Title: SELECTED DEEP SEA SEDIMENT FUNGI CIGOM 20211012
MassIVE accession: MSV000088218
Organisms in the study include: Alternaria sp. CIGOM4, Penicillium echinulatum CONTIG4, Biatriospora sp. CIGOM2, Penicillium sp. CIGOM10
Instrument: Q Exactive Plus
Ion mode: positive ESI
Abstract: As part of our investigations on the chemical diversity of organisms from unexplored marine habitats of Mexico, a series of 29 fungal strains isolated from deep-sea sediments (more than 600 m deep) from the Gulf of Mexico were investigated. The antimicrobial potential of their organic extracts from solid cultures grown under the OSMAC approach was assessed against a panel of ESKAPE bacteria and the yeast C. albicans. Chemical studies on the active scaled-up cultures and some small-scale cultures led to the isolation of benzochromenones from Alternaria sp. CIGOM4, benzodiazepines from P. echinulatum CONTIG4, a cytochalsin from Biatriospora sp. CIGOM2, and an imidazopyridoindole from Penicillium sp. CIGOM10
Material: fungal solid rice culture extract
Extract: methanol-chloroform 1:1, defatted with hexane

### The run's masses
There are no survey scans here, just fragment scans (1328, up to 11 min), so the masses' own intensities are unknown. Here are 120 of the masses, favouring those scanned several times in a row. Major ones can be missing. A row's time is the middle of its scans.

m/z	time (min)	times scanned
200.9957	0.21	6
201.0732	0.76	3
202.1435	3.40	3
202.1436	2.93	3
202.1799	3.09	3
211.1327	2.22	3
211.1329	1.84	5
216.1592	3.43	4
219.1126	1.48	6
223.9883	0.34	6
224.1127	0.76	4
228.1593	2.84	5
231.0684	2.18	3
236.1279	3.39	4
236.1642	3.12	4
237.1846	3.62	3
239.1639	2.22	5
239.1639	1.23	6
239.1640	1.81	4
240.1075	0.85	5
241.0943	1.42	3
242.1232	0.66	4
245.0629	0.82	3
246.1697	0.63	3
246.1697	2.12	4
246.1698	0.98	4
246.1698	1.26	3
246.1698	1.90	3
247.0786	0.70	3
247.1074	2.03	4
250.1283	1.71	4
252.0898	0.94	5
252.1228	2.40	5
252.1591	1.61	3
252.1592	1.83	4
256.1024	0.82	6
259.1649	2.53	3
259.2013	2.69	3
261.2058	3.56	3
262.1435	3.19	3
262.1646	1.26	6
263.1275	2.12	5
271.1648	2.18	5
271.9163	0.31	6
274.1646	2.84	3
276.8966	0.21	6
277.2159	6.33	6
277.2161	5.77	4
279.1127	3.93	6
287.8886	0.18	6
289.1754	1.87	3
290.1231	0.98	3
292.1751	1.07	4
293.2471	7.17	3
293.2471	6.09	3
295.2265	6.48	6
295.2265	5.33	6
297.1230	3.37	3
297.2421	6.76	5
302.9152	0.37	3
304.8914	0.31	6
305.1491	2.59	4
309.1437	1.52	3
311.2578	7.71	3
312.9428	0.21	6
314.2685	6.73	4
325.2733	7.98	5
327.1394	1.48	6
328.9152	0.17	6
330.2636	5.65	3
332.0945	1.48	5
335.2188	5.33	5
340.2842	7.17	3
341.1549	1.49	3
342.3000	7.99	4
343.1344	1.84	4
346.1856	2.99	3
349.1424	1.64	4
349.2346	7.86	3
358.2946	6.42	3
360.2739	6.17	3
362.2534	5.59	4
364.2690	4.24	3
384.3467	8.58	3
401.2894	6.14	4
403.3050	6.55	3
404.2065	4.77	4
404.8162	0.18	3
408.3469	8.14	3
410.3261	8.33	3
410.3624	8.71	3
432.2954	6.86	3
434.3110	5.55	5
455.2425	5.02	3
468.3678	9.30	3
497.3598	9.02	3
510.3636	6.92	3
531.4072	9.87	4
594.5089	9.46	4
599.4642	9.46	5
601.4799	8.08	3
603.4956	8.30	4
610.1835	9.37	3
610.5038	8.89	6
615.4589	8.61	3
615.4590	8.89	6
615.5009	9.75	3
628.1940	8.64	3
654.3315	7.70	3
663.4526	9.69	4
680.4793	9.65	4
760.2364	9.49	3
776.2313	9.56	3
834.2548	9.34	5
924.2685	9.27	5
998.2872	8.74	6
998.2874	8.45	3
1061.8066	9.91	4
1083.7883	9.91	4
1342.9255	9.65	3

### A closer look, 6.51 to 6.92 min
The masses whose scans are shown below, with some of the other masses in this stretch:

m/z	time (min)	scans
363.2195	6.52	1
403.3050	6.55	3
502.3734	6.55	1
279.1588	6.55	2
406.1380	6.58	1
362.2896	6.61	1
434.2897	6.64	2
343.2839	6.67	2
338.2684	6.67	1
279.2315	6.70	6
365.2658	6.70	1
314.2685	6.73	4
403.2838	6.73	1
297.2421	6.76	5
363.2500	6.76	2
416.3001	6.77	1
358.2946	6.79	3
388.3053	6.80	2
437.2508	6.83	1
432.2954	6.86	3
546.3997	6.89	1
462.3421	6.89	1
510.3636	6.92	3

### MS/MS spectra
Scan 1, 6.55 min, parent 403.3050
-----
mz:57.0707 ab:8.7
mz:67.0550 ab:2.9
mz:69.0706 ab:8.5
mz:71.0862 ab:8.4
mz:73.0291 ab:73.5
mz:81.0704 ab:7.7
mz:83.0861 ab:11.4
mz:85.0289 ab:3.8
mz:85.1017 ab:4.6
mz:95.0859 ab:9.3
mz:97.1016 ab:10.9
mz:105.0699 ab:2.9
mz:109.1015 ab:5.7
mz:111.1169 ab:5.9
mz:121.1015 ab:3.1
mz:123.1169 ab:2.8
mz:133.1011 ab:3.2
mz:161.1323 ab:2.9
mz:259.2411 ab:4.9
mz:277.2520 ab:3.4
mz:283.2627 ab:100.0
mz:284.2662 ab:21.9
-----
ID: Likely formula C22H42O6 ([M+H]+, ion C22H43O6+).
Annotated peaks:
- m/z 283.2627 C18H35O2+
- m/z 111.1169 C8H15+
- m/z 109.1015 C8H13+
- m/z 97.1016 C7H13+
- m/z 95.0859 C7H11+
- m/z 85.1017 C6H13+
- m/z 83.0861 C6H11+
- m/z 81.0704 C6H9+
- m/z 73.0291 C3H5O2+
- m/z 71.0862 C5H11+
- m/z 69.0706 C5H9+
- m/z 57.0707 C4H9+
Possible structures for C22H42O6 [M+H]+ (probability):
- 2-[2-(2-hexadecanoyloxyethoxy)ethoxy]acetic acid, CCCCCCCCCCCCCCCC(=O)OCCOCCOCC(=O)O (0.18)
- Span 40, CCCCCCCCCCCCCCCC(=O)OCC(O)C1OCC(O)C1O (0.12)
- not listed (0.70)

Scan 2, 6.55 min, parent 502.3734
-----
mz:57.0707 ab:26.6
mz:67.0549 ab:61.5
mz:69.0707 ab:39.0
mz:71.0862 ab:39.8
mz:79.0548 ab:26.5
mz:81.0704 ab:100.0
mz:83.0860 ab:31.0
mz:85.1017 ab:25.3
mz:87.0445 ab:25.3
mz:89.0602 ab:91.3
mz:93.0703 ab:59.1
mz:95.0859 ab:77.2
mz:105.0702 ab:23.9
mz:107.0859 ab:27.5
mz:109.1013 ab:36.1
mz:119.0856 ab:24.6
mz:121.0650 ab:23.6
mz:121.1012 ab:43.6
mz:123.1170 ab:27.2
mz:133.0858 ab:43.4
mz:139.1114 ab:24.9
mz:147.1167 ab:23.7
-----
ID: Likely formula C27H48O7 ([M+NH4]+, ion C27H52NO7+).
Annotated peaks:
- m/z 147.1167 C11H15+
- m/z 139.1114 C9H15O+
- m/z 123.1170 C9H15+
- m/z 121.0650 C8H9O+
- m/z 119.0856 C9H11+
- m/z 109.1013 C8H13+
- m/z 107.0859 C8H11+
- m/z 105.0702 C8H9+
- m/z 95.0859 C7H11+
- m/z 93.0703 C7H9+
- m/z 87.0445 C4H7O2+
- m/z 85.1017 C6H13+
- m/z 83.0860 C6H11+
- m/z 81.0704 C6H9+
- m/z 79.0548 C6H7+
- m/z 71.0862 C5H11+
- m/z 69.0707 C5H9+
- m/z 67.0549 C5H7+
- m/z 57.0707 C4H9+

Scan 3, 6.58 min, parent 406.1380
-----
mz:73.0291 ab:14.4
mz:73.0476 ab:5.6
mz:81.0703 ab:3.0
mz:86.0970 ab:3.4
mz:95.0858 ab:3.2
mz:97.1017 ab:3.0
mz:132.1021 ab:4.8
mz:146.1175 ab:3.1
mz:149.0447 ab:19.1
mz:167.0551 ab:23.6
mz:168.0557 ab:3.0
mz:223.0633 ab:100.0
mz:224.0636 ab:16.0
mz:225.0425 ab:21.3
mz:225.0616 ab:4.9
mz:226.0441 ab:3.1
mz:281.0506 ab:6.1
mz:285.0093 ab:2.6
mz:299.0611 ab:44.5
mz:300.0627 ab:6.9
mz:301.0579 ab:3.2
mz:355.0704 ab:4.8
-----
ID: Likely siloxane background ion.

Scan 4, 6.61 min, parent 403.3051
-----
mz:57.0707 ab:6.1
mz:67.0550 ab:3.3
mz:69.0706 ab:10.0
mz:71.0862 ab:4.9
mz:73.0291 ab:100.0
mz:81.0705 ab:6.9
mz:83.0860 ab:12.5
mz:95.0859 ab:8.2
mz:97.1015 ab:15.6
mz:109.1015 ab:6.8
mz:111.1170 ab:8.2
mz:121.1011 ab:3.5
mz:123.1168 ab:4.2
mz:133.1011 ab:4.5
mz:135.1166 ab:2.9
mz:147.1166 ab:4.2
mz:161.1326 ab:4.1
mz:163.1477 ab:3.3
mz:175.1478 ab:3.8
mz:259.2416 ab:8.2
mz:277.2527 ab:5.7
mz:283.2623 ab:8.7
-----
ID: Likely formula C22H42O6 ([M+H]+, ion C22H43O6+).
Annotated peaks:
- m/z 277.2527 C19H33O+
- m/z 259.2416 C19H31+
- m/z 161.1326 C12H17+
- m/z 147.1166 C11H15+
- m/z 133.1011 C10H13+
- m/z 123.1168 C9H15+
- m/z 111.1170 C8H15+
- m/z 109.1015 C8H13+
- m/z 97.1015 C7H13+
- m/z 95.0859 C7H11+
- m/z 83.0860 C6H11+
- m/z 81.0705 C6H9+
- m/z 73.0291 C3H5O2+
- m/z 71.0862 C5H11+
- m/z 69.0706 C5H9+
- m/z 57.0707 C4H9+

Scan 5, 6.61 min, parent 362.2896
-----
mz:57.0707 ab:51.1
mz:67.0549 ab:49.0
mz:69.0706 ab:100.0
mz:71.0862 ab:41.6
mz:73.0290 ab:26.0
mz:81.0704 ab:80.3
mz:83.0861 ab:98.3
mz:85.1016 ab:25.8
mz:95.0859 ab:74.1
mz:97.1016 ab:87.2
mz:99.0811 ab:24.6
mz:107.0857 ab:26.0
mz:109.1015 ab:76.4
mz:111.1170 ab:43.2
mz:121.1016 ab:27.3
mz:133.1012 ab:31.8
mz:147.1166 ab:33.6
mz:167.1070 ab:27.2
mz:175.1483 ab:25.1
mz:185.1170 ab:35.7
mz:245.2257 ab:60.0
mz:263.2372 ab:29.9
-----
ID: Likely formula C19H36O5 ([M+NH4]+, ion C19H40NO5+).
Annotated peaks:
- m/z 263.2372 C18H31O+
- m/z 185.1170 C10H17O3+
- m/z 175.1483 C13H19+
- m/z 167.1070 C10H15O2+
- m/z 147.1166 C11H15+
- m/z 133.1012 C10H13+
- m/z 111.1170 C8H15+
- m/z 109.1015 C8H13+
- m/z 107.0857 C8H11+
- m/z 99.0811 C6H11O+
- m/z 97.1016 C7H13+
- m/z 95.0859 C7H11+
- m/z 85.1016 C6H13+
- m/z 83.0861 C6H11+
- m/z 81.0704 C6H9+
- m/z 73.0290 C3H5O2+
- m/z 71.0862 C5H11+
- m/z 69.0706 C5H9+
- m/z 67.0549 C5H7+
- m/z 57.0707 C4H9+
Possible structures for C19H36O5 [M+NH4]+ (probability):
- bempedoic acid, CC(C)(CCCCCC(O)CCCCCC(C)(C)C(=O)O)C(=O)O (0.20)
- not listed (0.80)

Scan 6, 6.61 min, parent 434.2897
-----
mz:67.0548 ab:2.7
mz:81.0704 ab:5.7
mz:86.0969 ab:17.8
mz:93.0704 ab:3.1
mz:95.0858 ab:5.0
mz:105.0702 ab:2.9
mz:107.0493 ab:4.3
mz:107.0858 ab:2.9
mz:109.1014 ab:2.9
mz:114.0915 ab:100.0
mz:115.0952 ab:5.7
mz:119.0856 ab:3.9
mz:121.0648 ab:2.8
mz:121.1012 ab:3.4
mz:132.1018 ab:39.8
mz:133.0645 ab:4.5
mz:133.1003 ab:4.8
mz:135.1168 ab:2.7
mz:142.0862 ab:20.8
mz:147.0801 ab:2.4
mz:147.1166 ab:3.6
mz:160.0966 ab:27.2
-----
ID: Tentative composition C25H40NO5+.
Annotated peaks:
- m/z 160.0966 C7H14NO3+
- m/z 142.0862 C7H12NO2+
- m/z 133.0645 C9H9O+
- m/z 132.1018 C6H14NO2+
- m/z 114.0915 C6H12NO+
- m/z 107.0493 C7H7O+
- m/z 95.0858 C7H11+
- m/z 86.0969 C5H12N+
- m/z 81.0704 C6H9+

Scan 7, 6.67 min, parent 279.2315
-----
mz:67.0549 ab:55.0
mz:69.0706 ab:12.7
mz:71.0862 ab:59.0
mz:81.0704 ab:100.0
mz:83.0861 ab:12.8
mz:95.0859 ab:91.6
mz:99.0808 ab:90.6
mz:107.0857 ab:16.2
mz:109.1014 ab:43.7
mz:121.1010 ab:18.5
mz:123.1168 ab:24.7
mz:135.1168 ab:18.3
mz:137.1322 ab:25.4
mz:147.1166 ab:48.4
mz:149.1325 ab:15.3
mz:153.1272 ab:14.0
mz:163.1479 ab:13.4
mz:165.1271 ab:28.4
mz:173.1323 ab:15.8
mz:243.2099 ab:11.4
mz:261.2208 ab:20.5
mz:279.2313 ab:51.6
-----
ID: The ion is C18H31O2+. Possibly formed in the source.
Annotated peaks:
- m/z 279.2313 C18H31O2+ precursor
- m/z 261.2208 C18H29O+ loss of H2O
- m/z 165.1271 C11H17O+
- m/z 163.1479 C12H19+
- m/z 153.1272 C10H17O+
- m/z 149.1325 C11H17+
- m/z 147.1166 C11H15+
- m/z 137.1322 C10H17+
- m/z 123.1168 C9H15+
- m/z 109.1014 C8H13+
- m/z 107.0857 C8H11+
- m/z 99.0808 C6H11O+
- m/z 95.0859 C7H11+
- m/z 83.0861 C6H11+
- m/z 81.0704 C6H9+
- m/z 71.0862 C5H11+
- m/z 69.0706 C5H9+
- m/z 67.0549 C5H7+

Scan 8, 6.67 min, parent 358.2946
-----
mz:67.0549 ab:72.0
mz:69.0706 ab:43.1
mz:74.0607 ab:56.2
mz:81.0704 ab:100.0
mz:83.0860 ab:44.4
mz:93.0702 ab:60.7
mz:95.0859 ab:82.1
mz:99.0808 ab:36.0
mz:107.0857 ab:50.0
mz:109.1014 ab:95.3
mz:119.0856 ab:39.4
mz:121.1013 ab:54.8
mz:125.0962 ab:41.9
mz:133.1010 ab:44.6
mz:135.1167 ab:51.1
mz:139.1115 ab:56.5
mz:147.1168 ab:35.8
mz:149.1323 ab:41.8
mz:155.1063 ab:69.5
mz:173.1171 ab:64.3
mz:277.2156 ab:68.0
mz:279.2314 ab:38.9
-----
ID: The ion is C20H40NO4+.
Annotated peaks:
- m/z 279.2314 C18H31O2+
- m/z 173.1171 C9H17O3+
- m/z 155.1063 C9H15O2+
- m/z 149.1323 C11H17+
- m/z 147.1168 C11H15+
- m/z 139.1115 C9H15O+
- m/z 133.1010 C10H13+
- m/z 125.0962 C8H13O+
- m/z 119.0856 C9H11+
- m/z 109.1014 C8H13+
- m/z 107.0857 C8H11+
- m/z 99.0808 C6H11O+
- m/z 95.0859 C7H11+
- m/z 93.0702 C7H9+
- m/z 83.0860 C6H11+
- m/z 81.0704 C6H9+
- m/z 69.0706 C5H9+
- m/z 67.0549 C5H7+

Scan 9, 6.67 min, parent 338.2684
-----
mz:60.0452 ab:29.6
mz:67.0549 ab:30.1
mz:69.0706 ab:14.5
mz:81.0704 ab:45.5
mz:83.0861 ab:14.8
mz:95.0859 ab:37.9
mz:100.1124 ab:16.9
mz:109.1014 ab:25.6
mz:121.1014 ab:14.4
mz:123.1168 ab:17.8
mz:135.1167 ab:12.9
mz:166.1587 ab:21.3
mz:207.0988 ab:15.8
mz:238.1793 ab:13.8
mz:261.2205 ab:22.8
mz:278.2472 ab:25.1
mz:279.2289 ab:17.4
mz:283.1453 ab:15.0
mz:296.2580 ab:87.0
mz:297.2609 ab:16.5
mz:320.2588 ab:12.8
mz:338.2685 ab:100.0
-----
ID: The ion is C20H36NO3+.
Annotated peaks:
- m/z 338.2685 C20H36NO3+ precursor
- m/z 320.2588 C20H34NO2+ loss of H2O
- m/z 296.2580 C18H34NO2+ loss of C2H2O
- m/z 166.1587 C11H20N+
- m/z 123.1168 C9H15+
- m/z 109.1014 C8H13+
- m/z 100.1124 C6H14N+
- m/z 95.0859 C7H11+
- m/z 83.0861 C6H11+
- m/z 81.0704 C6H9+
- m/z 69.0706 C5H9+
- m/z 67.0549 C5H7+
- m/z 60.0452 C2H6NO+

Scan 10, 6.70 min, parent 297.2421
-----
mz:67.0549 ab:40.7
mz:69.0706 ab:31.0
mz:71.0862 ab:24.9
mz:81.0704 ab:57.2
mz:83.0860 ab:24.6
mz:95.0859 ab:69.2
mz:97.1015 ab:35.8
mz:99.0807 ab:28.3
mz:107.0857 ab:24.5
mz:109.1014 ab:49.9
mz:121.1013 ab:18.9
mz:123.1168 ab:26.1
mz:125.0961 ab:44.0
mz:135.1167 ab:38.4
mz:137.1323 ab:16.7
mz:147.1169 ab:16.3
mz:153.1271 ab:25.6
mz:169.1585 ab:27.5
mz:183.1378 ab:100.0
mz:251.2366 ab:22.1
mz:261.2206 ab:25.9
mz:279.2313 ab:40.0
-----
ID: The ion is C18H33O3+.
Annotated peaks:
- m/z 279.2313 C18H31O2+ loss of H2O
- m/z 251.2366 C17H31O+ loss of CH2O2
- m/z 183.1378 C11H19O2+
- m/z 169.1585 C11H21O+
- m/z 153.1271 C10H17O+
- m/z 147.1169 C11H15+
- m/z 137.1323 C10H17+
- m/z 125.0961 C8H13O+
- m/z 123.1168 C9H15+
- m/z 109.1014 C8H13+
- m/z 107.0857 C8H11+
- m/z 99.0807 C6H11O+
- m/z 97.1015 C7H13+
- m/z 95.0859 C7H11+
- m/z 83.0860 C6H11+
- m/z 81.0704 C6H9+
- m/z 71.0862 C5H11+
- m/z 69.0706 C5H9+
- m/z 67.0549 C5H7+

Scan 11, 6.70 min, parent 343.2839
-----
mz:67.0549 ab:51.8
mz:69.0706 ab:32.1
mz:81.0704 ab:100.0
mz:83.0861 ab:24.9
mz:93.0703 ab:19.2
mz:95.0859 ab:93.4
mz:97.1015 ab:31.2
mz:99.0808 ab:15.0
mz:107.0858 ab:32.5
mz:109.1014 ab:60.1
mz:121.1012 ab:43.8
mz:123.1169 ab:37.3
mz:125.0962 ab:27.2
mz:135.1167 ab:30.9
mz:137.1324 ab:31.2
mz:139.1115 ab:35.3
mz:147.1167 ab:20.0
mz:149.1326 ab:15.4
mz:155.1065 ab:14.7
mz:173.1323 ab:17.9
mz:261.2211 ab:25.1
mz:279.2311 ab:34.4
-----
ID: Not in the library, but it fragments like FA 18:1;O2 offset by +28.0313 = +C2H4. Ion C20H39O4+, neutral C20H38O4. Most simply C2H4 more (chain two carbons longer, or two methyls), position undetermined. The scaffold is a hypothesis.
Annotated peaks:
- m/z 261.2211 C18H29O+
- m/z 173.1323 C13H17+
- m/z 149.1326 C11H17+
- m/z 147.1167 C11H15+
- m/z 139.1115 C9H15O+
- m/z 137.1324 C10H17+
- m/z 125.0962 C8H13O+
- m/z 123.1169 C9H15+
- m/z 109.1014 C8H13+
- m/z 107.0858 C8H11+
- m/z 99.0808 C6H11O+
- m/z 97.1015 C7H13+
- m/z 95.0859 C7H11+
- m/z 93.0703 C7H9+
- m/z 83.0861 C6H11+
- m/z 81.0704 C6H9+
- m/z 69.0706 C5H9+
- m/z 67.0549 C5H7+

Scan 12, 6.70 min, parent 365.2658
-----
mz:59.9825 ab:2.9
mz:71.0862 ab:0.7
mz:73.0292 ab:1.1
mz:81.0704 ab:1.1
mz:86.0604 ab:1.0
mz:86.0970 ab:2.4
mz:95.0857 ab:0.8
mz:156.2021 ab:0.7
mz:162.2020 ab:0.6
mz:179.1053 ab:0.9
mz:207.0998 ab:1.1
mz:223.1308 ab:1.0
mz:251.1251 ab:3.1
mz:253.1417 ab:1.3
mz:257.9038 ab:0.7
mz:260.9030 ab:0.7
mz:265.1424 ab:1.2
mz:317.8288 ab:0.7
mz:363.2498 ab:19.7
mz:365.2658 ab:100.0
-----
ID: By mass alone: 86.0970 C5H12N+, 86.0604 C4H8NO+, 81.0704 C6H9+.

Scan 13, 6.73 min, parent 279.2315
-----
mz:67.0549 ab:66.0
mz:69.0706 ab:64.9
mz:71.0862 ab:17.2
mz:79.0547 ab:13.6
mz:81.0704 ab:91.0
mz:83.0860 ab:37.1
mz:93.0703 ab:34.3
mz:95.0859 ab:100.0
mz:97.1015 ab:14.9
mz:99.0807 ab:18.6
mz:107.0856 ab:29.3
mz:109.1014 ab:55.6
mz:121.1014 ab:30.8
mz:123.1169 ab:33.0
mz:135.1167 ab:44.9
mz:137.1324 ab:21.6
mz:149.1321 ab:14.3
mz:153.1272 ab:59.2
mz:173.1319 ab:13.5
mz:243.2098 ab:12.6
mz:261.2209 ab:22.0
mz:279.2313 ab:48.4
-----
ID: The ion is C18H31O2+. Class: Fatty Acyls.
Annotated peaks:
- m/z 279.2313 C18H31O2+ precursor
- m/z 261.2209 C18H29O+ loss of H2O
- m/z 153.1272 C10H17O+
- m/z 149.1321 C11H17+
- m/z 137.1324 C10H17+
- m/z 123.1169 C9H15+
- m/z 109.1014 C8H13+
- m/z 107.0856 C8H11+
- m/z 99.0807 C6H11O+
- m/z 97.1015 C7H13+
- m/z 95.0859 C7H11+
- m/z 93.0703 C7H9+
- m/z 83.0860 C6H11+
- m/z 81.0704 C6H9+
- m/z 79.0547 C6H7+
- m/z 71.0862 C5H11+
- m/z 69.0706 C5H9+
- m/z 67.0549 C5H7+

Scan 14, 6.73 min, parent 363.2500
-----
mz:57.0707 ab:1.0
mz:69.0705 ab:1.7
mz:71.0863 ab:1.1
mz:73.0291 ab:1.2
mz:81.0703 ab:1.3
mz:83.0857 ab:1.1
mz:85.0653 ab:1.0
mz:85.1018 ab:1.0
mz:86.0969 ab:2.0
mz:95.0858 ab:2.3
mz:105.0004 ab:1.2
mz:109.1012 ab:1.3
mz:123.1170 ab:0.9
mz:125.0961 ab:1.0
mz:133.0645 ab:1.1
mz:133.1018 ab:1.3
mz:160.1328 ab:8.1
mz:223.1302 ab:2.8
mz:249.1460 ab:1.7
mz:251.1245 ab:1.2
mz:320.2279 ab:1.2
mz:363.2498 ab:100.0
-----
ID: By mass alone: 133.1018 C10H13+, 125.0961 C8H13O+, 123.1170 C9H15+, 109.1012 C8H13+, 95.0858 C7H11+, 86.0969 C5H12N+, 85.0653 C5H9O+, 83.0857 C6H11+, 81.0703 C6H9+.

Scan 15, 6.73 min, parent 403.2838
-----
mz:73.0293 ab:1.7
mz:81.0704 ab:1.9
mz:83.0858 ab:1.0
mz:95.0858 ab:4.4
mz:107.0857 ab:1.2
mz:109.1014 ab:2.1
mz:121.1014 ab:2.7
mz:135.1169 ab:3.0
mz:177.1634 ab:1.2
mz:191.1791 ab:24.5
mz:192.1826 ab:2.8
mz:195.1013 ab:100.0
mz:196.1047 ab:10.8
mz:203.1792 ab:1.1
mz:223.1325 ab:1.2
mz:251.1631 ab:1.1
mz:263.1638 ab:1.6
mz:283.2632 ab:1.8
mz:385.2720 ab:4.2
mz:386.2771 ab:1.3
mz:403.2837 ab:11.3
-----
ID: Likely formula C25H38O4 ([M+H]+, ion C25H39O4+).
Annotated peaks:
- m/z 403.2837 C25H39O4+ precursor
- m/z 195.1013 C11H15O3+
- m/z 191.1791 C14H23+
- m/z 95.0858 C7H11+
Possible structures for C25H38O4 [M+H]+ (probability):
- CCCCCc1cc(=O)c2c(o1)OC1(C)CCC3C(C)(C)C(O)CCC3(C)C1C2 (in silico) (0.19)
- not listed (0.81)

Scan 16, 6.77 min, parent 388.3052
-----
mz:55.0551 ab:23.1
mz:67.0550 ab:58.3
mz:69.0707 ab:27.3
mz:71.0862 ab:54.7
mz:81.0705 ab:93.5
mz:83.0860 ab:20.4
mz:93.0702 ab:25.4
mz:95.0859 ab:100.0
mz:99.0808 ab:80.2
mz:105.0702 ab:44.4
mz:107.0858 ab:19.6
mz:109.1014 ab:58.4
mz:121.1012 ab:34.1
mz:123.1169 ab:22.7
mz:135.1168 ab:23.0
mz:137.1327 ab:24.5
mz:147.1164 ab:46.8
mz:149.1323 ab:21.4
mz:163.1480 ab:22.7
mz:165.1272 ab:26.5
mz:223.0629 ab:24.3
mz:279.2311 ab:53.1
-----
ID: Likely formula C21H38O5 ([M+NH4]+, ion C21H42NO5+).
Annotated peaks:
- m/z 165.1272 C11H17O+
- m/z 163.1480 C12H19+
- m/z 149.1323 C11H17+
- m/z 147.1164 C11H15+
- m/z 137.1327 C10H17+
- m/z 123.1169 C9H15+
- m/z 109.1014 C8H13+
- m/z 107.0858 C8H11+
- m/z 105.0702 C8H9+
- m/z 99.0808 C6H11O+
- m/z 95.0859 C7H11+
- m/z 93.0702 C7H9+
- m/z 83.0860 C6H11+
- m/z 81.0705 C6H9+
- m/z 71.0862 C5H11+
- m/z 69.0707 C5H9+
- m/z 67.0550 C5H7+
- m/z 55.0551 C4H7+

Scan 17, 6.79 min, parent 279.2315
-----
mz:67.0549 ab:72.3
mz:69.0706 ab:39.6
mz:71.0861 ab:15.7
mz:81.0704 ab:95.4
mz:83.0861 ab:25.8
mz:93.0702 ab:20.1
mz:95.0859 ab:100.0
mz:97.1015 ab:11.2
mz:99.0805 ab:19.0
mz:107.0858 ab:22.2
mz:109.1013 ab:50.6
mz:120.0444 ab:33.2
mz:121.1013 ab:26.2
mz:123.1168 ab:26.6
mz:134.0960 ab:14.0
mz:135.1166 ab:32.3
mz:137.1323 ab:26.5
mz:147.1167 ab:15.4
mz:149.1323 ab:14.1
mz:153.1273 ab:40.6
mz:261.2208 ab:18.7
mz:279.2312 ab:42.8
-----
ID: The ion is C18H31O2+.
Annotated peaks:
- m/z 279.2312 C18H31O2+ precursor
- m/z 261.2208 C18H29O+ loss of H2O
- m/z 153.1273 C10H17O+
- m/z 149.1323 C11H17+
- m/z 147.1167 C11H15+
- m/z 137.1323 C10H17+
- m/z 123.1168 C9H15+
- m/z 109.1013 C8H13+
- m/z 107.0858 C8H11+
- m/z 99.0805 C6H11O+
- m/z 97.1015 C7H13+
- m/z 95.0859 C7H11+
- m/z 93.0702 C7H9+
- m/z 83.0861 C6H11+
- m/z 81.0704 C6H9+
- m/z 71.0861 C5H11+
- m/z 69.0706 C5H9+
- m/z 67.0549 C5H7+

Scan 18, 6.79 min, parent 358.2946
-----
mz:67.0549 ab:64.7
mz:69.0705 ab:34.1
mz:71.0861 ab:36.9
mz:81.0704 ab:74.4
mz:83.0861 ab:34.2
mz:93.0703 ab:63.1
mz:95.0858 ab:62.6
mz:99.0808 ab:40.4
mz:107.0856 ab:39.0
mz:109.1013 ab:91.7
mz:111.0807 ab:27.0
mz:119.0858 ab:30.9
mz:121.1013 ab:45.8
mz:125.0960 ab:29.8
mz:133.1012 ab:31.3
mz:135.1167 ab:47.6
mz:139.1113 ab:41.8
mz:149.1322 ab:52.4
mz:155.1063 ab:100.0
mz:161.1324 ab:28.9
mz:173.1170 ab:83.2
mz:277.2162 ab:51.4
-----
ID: The ion is C20H40NO4+.
Annotated peaks:
- m/z 277.2162 C18H29O2+
- m/z 173.1170 C9H17O3+
- m/z 161.1324 C12H17+
- m/z 155.1063 C9H15O2+
- m/z 149.1322 C11H17+
- m/z 139.1113 C9H15O+
- m/z 133.1012 C10H13+
- m/z 125.0960 C8H13O+
- m/z 119.0858 C9H11+
- m/z 111.0807 C7H11O+
- m/z 109.1013 C8H13+
- m/z 107.0856 C8H11+
- m/z 99.0808 C6H11O+
- m/z 95.0858 C7H11+
- m/z 93.0703 C7H9+
- m/z 83.0861 C6H11+
- m/z 81.0704 C6H9+
- m/z 71.0861 C5H11+
- m/z 69.0705 C5H9+
- m/z 67.0549 C5H7+

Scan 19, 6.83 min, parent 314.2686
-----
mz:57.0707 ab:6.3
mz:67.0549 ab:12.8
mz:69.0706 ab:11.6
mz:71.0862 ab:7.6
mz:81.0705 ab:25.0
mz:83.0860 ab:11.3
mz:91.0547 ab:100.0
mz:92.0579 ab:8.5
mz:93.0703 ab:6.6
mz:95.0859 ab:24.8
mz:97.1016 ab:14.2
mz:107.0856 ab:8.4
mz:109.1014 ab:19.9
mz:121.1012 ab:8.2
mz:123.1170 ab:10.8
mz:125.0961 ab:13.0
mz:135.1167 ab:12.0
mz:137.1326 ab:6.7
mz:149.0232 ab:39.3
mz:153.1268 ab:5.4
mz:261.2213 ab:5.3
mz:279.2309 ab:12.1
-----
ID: Likely the lipid FA 18:2;O (C18H32O3, [M+NH4]+).
Annotated peaks:
- m/z 261.2213 C18H29O+ loss of 2 H2O + NH3
- m/z 153.1268 C10H17O+
- m/z 137.1326 C10H17+
- m/z 125.0961 C8H13O+
- m/z 123.1170 C9H15+
- m/z 109.1014 C8H13+
- m/z 107.0856 C8H11+
- m/z 97.1016 C7H13+
- m/z 95.0859 C7H11+
- m/z 93.0703 C7H9+
- m/z 91.0547 C7H7+
- m/z 83.0860 C6H11+
- m/z 81.0705 C6H9+
- m/z 71.0862 C5H11+
- m/z 69.0706 C5H9+
- m/z 67.0549 C5H7+
- m/z 57.0707 C4H9+

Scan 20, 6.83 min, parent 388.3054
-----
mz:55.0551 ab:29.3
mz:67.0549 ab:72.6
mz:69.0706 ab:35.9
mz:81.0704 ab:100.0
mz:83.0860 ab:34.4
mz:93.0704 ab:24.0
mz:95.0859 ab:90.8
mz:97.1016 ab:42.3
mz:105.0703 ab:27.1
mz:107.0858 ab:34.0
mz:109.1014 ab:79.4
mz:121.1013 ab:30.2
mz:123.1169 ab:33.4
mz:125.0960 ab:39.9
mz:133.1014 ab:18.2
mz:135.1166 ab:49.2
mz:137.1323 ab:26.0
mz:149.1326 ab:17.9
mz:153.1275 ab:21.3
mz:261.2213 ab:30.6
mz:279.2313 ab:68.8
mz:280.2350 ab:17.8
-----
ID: The ion is C21H42NO5+.
Annotated peaks:
- m/z 261.2213 C18H29O+
- m/z 153.1275 C10H17O+
- m/z 149.1326 C11H17+
- m/z 137.1323 C10H17+
- m/z 133.1014 C10H13+
- m/z 125.0960 C8H13O+
- m/z 123.1169 C9H15+
- m/z 109.1014 C8H13+
- m/z 107.0858 C8H11+
- m/z 105.0703 C8H9+
- m/z 97.1016 C7H13+
- m/z 95.0859 C7H11+
- m/z 93.0704 C7H9+
- m/z 83.0860 C6H11+
- m/z 81.0704 C6H9+
- m/z 69.0706 C5H9+
- m/z 67.0549 C5H7+
- m/z 55.0551 C4H7+

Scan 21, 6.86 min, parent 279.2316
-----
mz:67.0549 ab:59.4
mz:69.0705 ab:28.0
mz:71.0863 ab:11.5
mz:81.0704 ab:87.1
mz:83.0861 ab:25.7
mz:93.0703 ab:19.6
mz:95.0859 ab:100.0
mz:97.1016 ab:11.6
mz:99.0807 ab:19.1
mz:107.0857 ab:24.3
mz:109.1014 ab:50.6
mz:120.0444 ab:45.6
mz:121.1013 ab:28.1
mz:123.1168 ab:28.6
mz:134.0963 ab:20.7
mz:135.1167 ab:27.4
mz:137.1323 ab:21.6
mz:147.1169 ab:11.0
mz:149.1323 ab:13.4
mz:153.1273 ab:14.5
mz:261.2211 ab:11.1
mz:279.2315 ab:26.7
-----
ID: The ion is C18H31O2+.
Annotated peaks:
- m/z 279.2315 C18H31O2+ precursor
- m/z 261.2211 C18H29O+ loss of H2O
- m/z 153.1273 C10H17O+
- m/z 149.1323 C11H17+
- m/z 147.1169 C11H15+
- m/z 137.1323 C10H17+
- m/z 123.1168 C9H15+
- m/z 109.1014 C8H13+
- m/z 107.0857 C8H11+
- m/z 99.0807 C6H11O+
- m/z 97.1016 C7H13+
- m/z 95.0859 C7H11+
- m/z 93.0703 C7H9+
- m/z 83.0861 C6H11+
- m/z 81.0704 C6H9+
- m/z 71.0863 C5H11+
- m/z 69.0705 C5H9+
- m/z 67.0549 C5H7+

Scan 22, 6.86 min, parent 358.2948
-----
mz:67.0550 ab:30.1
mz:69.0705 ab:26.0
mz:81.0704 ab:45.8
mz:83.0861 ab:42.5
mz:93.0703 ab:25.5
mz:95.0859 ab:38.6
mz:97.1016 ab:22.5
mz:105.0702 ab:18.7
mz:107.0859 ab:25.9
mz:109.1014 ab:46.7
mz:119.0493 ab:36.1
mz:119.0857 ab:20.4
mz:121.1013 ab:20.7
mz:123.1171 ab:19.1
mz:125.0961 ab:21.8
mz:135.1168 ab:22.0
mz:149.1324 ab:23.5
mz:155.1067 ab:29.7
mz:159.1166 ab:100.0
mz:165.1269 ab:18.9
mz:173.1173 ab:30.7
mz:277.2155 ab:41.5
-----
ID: The ion is C20H40NO4+.
Annotated peaks:
- m/z 173.1173 C9H17O3+
- m/z 165.1269 C11H17O+
- m/z 159.1166 C12H15+
- m/z 155.1067 C9H15O2+
- m/z 149.1324 C11H17+
- m/z 125.0961 C8H13O+
- m/z 123.1171 C9H15+
- m/z 119.0857 C9H11+
- m/z 119.0493 C8H7O+
- m/z 109.1014 C8H13+
- m/z 107.0859 C8H11+
- m/z 105.0702 C8H9+
- m/z 97.1016 C7H13+
- m/z 95.0859 C7H11+
- m/z 93.0703 C7H9+
- m/z 83.0861 C6H11+
- m/z 81.0704 C6H9+
- m/z 69.0705 C5H9+
- m/z 67.0550 C5H7+

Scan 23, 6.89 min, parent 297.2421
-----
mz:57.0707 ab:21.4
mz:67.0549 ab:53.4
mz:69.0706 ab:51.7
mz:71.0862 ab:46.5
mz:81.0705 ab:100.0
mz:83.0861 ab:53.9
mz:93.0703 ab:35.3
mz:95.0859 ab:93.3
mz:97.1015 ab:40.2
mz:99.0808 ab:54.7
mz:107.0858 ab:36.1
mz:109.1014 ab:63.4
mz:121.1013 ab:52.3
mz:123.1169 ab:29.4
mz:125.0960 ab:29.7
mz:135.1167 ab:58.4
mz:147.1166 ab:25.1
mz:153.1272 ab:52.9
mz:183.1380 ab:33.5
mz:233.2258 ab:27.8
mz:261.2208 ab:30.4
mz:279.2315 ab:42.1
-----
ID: Appears at about the same time as scan 19, and together they fit one molecule, C18H32O3, as [M+NH4]+ there and [M+H]+ here. So this ion is probably C18H33O3+.
Annotated peaks:
- m/z 279.2315 C18H31O2+ loss of H2O
- m/z 261.2208 C18H29O+ loss of 2 H2O
- m/z 233.2258 C17H29+ loss of CH2O2 + H2O
- m/z 183.1380 C11H19O2+
- m/z 153.1272 C10H17O+
- m/z 147.1166 C11H15+
- m/z 125.0960 C8H13O+
- m/z 123.1169 C9H15+
- m/z 109.1014 C8H13+
- m/z 107.0858 C8H11+
- m/z 99.0808 C6H11O+
- m/z 97.1015 C7H13+
- m/z 95.0859 C7H11+
- m/z 93.0703 C7H9+
- m/z 83.0861 C6H11+
- m/z 81.0705 C6H9+
- m/z 71.0862 C5H11+
- m/z 69.0706 C5H9+
- m/z 67.0549 C5H7+
- m/z 57.0707 C4H9+

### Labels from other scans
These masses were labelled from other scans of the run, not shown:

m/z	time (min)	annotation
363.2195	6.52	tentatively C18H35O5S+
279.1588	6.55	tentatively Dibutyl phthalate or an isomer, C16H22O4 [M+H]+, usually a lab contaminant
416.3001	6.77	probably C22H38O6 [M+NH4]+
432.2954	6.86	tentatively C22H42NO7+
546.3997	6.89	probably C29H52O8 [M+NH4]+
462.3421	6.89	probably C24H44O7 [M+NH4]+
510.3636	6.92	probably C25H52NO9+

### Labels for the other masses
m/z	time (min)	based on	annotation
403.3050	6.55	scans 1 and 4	probably C22H42O6 [M+H]+
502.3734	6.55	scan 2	probably C27H48O7 [M+NH4]+
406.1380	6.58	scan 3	probably a siloxane background ion
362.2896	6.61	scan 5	probably C19H36O5 [M+NH4]+
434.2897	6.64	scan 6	tentatively C25H40NO5+
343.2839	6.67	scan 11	C20H39O4+
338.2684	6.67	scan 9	C20H36NO3+
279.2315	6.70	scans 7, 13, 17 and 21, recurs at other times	C18H31O2+ (perhaps background, or a peak's tail)
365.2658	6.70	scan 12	unknown
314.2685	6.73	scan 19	likely FA 18:2;O, C18H32O3 [M+NH4]+
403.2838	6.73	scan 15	probably C25H38O4 [M+H]+
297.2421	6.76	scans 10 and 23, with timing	probably [M+H]+ of the molecule that gives 314.2685 (likely FA 18:2;O)
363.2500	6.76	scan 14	unknown
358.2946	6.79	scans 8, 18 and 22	C20H40NO4+
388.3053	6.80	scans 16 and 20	probably C21H38O5 [M+NH4]+
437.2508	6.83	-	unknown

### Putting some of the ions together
- At 6.73 min, 2 masses probably come from one molecule, likely FA 18:2;O (C18H32O3): 314.2685 [M+NH4]+ and 297.2421 [M+H]+.